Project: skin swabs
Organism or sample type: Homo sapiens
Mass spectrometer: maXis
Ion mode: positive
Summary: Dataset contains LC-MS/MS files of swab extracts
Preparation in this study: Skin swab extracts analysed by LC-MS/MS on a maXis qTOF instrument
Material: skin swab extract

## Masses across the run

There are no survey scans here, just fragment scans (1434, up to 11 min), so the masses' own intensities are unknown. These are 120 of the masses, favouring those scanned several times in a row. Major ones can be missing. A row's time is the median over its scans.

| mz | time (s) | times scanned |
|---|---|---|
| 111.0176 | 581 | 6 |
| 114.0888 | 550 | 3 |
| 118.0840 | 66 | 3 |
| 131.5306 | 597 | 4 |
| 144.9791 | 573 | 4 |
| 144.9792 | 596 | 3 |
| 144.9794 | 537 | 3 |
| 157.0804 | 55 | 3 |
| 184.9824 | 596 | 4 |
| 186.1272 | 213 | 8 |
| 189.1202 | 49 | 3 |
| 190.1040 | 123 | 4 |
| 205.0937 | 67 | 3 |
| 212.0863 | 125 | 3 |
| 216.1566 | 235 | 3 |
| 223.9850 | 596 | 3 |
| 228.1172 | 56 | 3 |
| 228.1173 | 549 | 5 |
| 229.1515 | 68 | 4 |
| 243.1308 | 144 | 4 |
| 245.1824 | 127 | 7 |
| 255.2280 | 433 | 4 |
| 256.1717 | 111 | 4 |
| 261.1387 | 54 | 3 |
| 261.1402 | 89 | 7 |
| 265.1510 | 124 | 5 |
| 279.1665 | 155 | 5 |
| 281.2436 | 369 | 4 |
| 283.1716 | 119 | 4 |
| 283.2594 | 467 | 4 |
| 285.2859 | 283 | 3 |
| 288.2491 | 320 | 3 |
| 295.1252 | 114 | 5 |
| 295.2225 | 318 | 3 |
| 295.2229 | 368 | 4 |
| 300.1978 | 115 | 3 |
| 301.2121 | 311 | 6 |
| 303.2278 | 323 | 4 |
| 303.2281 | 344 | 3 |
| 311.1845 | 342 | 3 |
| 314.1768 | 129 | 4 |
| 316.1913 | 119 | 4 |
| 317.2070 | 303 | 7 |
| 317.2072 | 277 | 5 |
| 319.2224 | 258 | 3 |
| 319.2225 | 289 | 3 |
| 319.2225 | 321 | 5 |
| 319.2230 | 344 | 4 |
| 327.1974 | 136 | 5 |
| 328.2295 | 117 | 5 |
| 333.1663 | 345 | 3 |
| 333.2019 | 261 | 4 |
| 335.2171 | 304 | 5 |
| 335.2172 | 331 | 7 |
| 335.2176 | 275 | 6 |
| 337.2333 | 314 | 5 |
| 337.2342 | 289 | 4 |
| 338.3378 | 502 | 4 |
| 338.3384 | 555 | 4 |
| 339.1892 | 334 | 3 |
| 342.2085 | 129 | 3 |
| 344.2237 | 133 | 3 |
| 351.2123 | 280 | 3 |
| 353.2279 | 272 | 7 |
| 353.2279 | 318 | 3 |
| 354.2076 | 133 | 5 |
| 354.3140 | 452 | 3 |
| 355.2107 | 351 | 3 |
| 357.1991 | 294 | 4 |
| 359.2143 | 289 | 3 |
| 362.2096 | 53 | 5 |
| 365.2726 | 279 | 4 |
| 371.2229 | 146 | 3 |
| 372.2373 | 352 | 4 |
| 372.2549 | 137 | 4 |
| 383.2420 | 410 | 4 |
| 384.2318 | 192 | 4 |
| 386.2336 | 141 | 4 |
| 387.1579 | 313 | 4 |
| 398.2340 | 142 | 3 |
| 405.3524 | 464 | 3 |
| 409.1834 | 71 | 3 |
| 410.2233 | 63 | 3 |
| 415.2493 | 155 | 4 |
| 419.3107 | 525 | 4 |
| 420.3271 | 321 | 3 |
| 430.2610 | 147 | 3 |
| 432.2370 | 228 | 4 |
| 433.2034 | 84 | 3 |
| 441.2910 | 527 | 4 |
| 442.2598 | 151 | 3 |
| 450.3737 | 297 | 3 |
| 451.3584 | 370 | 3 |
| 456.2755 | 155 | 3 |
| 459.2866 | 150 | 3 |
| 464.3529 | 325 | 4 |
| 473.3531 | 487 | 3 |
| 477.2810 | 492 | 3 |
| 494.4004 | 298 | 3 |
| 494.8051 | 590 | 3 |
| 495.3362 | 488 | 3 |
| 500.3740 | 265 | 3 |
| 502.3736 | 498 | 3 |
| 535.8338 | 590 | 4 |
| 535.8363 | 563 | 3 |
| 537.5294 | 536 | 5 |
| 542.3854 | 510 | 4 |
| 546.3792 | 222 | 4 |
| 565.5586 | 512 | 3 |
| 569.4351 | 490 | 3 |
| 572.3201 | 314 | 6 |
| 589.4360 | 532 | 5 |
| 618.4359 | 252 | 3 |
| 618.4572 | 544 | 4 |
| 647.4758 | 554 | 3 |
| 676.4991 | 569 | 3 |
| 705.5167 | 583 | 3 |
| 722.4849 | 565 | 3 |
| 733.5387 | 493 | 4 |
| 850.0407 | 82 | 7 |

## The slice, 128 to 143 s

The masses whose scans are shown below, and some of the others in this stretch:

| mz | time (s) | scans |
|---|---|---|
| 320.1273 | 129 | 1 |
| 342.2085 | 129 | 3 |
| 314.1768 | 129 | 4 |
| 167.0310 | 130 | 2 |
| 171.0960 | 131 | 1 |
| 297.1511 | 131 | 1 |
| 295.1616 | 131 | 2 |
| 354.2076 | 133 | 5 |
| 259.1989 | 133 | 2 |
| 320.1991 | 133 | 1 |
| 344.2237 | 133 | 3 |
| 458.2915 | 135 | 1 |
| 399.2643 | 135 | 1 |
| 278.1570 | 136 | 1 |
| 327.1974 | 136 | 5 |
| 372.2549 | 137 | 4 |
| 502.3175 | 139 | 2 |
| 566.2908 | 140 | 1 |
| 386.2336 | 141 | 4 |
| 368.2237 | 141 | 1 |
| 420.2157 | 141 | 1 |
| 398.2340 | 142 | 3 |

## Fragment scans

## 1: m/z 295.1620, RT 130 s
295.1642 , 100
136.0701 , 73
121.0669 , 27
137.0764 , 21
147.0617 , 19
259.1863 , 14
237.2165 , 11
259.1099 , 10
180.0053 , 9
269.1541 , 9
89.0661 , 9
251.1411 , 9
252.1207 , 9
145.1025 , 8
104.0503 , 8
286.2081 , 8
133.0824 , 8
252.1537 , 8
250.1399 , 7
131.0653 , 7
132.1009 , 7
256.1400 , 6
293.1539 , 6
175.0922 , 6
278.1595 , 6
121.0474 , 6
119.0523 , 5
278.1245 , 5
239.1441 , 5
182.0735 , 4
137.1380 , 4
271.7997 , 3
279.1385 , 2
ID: Tentative composition C15H23N2O4+. This scan alone may not settle the call. Some main peaks are unassigned, so the spectrum may be mixed.

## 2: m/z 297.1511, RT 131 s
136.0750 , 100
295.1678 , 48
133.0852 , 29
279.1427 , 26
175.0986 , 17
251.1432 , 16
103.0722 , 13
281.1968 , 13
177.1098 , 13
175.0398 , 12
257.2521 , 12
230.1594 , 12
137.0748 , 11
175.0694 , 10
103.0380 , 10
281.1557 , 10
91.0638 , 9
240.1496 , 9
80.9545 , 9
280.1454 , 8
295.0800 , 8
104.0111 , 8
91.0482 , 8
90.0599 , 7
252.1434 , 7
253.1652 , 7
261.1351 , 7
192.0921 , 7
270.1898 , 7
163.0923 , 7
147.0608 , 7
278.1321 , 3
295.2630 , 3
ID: Losses from the precursor: H2O to 279.1427, CH2O2 to 251.1432. Low-mass fragments fit 103.0380 C4H7O3+.

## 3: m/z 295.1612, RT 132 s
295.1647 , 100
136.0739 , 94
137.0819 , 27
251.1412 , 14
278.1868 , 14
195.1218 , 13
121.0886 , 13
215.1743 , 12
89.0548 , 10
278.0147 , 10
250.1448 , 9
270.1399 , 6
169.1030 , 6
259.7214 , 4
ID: Ion C15H23N2O4+, likely [M+H]+ of C15H22N2O4; structure open. This scan alone may not settle the call. Confidence 0.82.
Peak assignments: 295.1647 C15H23N2O4+ precursor; 251.1412 C13H19N2O3+ (C2H4O lost); 250.1448 C14H20NO3+ (CH3NO lost); 137.0819 C5H13O4+; 136.0739 C8H10NO+
Possible structures for C15H22N2O4 [M+H]+ (probability): H-Tyr-Leu-OH, CC(C)CC(NC(=O)C(N)Cc1ccc(O)cc1)C(=O)O 11%; H-Tyr-Ile-OH, CCC(C)C(NC(=O)C(N)Cc1ccc(O)cc1)C(=O)O 4%; not listed 85%

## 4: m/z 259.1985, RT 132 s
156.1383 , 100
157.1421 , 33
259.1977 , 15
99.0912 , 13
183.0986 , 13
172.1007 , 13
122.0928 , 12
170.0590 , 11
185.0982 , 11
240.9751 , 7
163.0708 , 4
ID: Ion C13H27N2O3+, likely [M+H]+ of C13H26N2O3; structure open. This scan alone may not settle the call. Confidence 0.72.
Peak assignments: 156.1383 C9H18NO+; 99.0912 C5H11N2+

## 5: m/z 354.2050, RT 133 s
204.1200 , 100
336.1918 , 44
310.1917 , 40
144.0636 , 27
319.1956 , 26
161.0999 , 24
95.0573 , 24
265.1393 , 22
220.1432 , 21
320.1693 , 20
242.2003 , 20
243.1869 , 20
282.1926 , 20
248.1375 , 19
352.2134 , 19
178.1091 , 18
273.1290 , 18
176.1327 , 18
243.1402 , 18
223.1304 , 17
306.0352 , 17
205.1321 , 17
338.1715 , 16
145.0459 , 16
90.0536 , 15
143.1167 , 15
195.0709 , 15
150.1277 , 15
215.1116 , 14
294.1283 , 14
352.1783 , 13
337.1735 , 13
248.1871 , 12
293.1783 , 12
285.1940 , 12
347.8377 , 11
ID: Candidate ion formulas, none certain: C14H32N3O5S+ 0.19. Losses from the precursor: H2O to 336.1918. Low-mass fragments fit 90.0536 C3H8NO2+.

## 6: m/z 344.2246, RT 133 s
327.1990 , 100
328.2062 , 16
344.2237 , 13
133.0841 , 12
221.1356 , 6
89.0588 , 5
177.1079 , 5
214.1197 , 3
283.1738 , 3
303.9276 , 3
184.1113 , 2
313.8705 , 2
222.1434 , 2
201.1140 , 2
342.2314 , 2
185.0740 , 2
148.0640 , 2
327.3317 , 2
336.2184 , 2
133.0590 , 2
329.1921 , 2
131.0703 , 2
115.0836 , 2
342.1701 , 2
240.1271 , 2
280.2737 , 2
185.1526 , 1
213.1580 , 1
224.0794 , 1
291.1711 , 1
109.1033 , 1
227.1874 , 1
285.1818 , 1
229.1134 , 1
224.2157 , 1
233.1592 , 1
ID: [M+NH4]+ of C14H30O8, probably heptaethylene glycol, OCCOCCOCCOCCOCCOCCOCCO. This scan alone may not settle the call. Confidence 0.82.
Peak assignments: 344.2237 C14H34NO8+ precursor; 327.1990 C14H31O8+ (NH3 lost); 133.0841 C6H13O3+; 89.0588 C4H9O2+
Possible structures for C14H30O8 [M+NH4]+ (probability): heptaethylene glycol, OCCOCCOCCOCCOCCOCCOCCO 82%; not listed 18%

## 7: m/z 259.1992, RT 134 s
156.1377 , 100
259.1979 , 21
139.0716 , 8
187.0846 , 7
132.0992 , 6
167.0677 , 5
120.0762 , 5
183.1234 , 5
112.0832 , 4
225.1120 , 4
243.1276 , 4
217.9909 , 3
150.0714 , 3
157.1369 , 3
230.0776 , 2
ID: Ion C13H27N2O3+, likely [M+H]+ of C13H26N2O3; structure open. This scan alone may not settle the call. Confidence 0.72.
Peak assignments: 156.1377 C9H18NO+

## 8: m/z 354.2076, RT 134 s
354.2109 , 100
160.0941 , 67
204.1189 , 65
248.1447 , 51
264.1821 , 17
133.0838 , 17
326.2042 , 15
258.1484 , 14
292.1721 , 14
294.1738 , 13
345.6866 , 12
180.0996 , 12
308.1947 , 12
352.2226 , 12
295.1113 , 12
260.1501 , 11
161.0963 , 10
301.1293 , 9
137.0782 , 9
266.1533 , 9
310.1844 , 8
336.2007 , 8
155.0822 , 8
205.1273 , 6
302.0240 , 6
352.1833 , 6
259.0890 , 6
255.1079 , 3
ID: Tentative composition C15H32NO8+. This scan alone may not settle the call.

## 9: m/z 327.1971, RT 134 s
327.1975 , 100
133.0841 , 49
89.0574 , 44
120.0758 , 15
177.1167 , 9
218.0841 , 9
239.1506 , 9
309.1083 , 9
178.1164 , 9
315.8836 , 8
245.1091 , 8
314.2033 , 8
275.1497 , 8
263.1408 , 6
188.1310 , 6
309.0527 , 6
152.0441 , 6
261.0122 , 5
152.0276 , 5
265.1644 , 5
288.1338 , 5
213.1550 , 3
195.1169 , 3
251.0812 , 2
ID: Elutes with scan 6, and the two masses fit one molecule, C14H30O8, as [M+NH4]+ there and [M+H]+ here. So this ion is probably C14H31O8+.

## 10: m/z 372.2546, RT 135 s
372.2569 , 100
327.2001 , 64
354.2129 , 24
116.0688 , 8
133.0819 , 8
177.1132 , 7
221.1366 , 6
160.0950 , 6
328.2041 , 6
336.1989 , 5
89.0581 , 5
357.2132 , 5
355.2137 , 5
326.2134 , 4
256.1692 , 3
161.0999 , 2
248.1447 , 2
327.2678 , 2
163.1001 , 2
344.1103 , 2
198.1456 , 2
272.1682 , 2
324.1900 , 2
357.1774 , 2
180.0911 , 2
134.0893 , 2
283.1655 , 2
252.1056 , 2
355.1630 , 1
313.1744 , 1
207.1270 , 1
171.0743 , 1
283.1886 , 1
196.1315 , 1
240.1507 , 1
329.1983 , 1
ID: Low-mass fragments fit 116.0688 C5H10NO2+, 89.0581 C4H9O2+.

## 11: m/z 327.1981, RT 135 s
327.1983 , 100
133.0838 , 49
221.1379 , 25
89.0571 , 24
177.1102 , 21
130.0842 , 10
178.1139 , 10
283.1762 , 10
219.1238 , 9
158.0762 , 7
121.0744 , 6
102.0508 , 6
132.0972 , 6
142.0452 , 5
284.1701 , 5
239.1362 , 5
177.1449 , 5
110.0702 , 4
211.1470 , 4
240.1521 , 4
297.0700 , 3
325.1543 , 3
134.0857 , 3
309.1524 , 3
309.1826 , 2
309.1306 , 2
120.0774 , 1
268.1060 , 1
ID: Elutes with scan 6, and the two masses fit one molecule, C14H30O8, as [M+NH4]+ there and [M+H]+ here. Without that clue: Tentative composition C18H31O3S+.

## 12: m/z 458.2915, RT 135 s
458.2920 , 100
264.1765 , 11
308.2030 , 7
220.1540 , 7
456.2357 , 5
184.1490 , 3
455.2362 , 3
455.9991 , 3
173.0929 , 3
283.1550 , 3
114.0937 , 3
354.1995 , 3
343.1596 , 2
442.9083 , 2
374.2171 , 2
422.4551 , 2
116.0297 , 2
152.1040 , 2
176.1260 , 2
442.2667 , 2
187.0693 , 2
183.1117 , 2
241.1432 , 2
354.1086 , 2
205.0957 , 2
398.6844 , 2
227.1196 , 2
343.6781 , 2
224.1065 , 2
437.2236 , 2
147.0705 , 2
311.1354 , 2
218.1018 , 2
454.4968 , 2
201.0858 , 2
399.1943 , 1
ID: Tentative composition C20H44NO10+. This scan alone may not settle the call.

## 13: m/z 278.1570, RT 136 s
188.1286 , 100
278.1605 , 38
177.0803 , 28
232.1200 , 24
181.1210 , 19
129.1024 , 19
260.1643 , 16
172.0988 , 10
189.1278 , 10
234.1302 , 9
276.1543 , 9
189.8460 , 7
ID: Candidate ion formulas, none certain: C12H24NO6+ 0.09.

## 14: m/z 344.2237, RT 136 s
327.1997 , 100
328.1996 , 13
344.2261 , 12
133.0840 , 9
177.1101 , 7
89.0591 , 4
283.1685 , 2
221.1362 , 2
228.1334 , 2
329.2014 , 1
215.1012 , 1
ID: [M+NH4]+ of C14H30O8, probably heptaethylene glycol, OCCOCCOCCOCCOCCOCCOCCO. This scan alone may not settle the call. Confidence 0.72.
Peak assignments: 344.2261 C14H34NO8+ precursor; 328.1996 C13H30NO8+ (CH4 lost); 327.1997 C14H31O8+ (NH3 lost); 177.1101 C8H17O4+; 133.0840 C6H13O3+
Possible structures for C14H30O8 [M+NH4]+ (probability): heptaethylene glycol, OCCOCCOCCOCCOCCOCCOCCO 72%; not listed 28%

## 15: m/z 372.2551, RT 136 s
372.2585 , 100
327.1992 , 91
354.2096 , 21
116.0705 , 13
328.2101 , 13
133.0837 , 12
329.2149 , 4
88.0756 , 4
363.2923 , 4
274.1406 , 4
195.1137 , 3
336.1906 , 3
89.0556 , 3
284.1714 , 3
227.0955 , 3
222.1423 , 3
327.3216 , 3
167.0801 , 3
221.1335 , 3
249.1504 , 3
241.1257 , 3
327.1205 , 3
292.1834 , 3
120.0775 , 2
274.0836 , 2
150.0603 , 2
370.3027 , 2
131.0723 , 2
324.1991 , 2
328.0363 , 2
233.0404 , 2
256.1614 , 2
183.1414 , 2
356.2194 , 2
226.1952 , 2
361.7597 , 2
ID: Losses from the precursor: C2H7N to 327.1992. Low-mass fragments fit 116.0705 C5H10NO2+.

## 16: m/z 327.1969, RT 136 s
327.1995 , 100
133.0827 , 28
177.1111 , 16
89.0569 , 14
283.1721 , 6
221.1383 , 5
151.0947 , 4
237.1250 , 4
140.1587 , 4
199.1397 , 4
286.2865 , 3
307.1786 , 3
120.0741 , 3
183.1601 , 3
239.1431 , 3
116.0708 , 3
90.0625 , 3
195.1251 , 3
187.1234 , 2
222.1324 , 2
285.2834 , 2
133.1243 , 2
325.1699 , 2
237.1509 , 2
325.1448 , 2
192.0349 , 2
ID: Appears at about the same time as scan 6, and together they fit one molecule, C14H30O8, as [M+NH4]+ there and [M+H]+ here. That would make the ion C14H31O8+.

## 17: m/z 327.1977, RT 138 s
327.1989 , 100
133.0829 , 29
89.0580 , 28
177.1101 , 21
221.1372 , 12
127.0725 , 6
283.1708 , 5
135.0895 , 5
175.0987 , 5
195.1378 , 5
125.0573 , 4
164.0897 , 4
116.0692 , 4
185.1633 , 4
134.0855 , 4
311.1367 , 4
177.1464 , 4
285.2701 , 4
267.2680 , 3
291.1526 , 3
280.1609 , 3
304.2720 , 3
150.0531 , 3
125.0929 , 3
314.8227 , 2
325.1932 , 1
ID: Comes out with scan 6, and together they fit one molecule, C14H30O8, as [M+NH4]+ there and [M+H]+ here. From this scan alone: Tentative composition C18H31O3S+.

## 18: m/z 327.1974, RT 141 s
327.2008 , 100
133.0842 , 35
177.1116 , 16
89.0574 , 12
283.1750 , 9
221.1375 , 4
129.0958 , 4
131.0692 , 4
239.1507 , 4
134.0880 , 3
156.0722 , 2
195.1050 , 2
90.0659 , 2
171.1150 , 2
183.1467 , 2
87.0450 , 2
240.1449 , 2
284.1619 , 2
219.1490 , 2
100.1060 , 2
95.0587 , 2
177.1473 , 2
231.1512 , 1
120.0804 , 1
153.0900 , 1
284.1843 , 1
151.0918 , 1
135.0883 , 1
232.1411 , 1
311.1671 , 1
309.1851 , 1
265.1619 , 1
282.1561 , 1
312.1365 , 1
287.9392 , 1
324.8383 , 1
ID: Comes out with scan 6, and the two masses fit one molecule, C14H30O8, as [M+NH4]+ there and [M+H]+ here. [M+H]+ of C14H30O8, probably heptaethylene glycol, OCCOCCOCCOCCOCCOCCOCCO. Confidence 0.89. Likely class: Organooxygen compounds.
Peak assignments: 327.2008 C14H31O8+ precursor; 283.1750 C12H27O7+ (C2H4O lost); 239.1507 C10H23O6+ (C4H8O2 lost); 221.1375 C10H21O5+; 177.1473 C9H21O3+; 177.1116 C8H17O4+; 171.1150 C13H15+; 153.0900 C9H13O2+; 133.0842 C6H13O3+; 131.0692 C6H11O3+; 87.0450 C4H7O2+
Possible structures for C14H30O8 [M+H]+ (probability): heptaethylene glycol, OCCOCCOCCOCCOCCOCCOCCO 89%; not listed 11%

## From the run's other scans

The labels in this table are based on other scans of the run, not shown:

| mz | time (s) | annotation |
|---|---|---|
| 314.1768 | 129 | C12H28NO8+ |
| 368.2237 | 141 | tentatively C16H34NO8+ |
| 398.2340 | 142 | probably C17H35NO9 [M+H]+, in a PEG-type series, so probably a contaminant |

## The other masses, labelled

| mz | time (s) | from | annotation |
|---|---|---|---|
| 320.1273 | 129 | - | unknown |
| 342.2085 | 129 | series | likely a PEG-type polymer or detergent, one of a series 44.026 Da apart in neutral mass |
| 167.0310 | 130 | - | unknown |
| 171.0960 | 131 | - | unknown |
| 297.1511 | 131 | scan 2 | unknown |
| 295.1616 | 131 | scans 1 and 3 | probably C15H22N2O4 [M+H]+ |
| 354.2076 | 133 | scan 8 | tentatively C15H32NO8+, in a PEG-type series, so probably a contaminant |
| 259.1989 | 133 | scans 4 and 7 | probably C13H26N2O3 [M+H]+ |
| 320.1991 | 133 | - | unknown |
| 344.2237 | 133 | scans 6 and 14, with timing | probably [M+NH4]+ of the molecule that gives 327.1974 (likely heptaethylene glycol), usually a lab contaminant |
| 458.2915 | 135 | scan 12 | tentatively C20H44NO10+ |
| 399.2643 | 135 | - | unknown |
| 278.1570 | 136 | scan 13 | unknown |
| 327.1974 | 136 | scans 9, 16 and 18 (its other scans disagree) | likely heptaethylene glycol, C14H30O8 [M+H]+, usually a lab contaminant |
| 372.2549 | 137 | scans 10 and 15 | unknown |
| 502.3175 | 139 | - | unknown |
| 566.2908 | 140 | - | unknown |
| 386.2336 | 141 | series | likely a PEG-type polymer or detergent, one of a series 44.026 Da apart in neutral mass |
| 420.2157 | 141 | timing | probably [M+Na]+ of the molecule that gives 398.2340 (C17H35NO9), in a PEG-type series, so probably a contaminant |

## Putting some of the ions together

- At 136 s, 2 masses probably come from one molecule, likely heptaethylene glycol (C14H30O8), usually a lab contaminant: 327.1974 [M+H]+ and 344.2237 [M+NH4]+.
- At 142 s, 2 masses probably come from one molecule, C17H35NO9, in a PEG-type series, so probably a contaminant: 398.2340 [M+H]+ and 420.2157 [M+Na]+.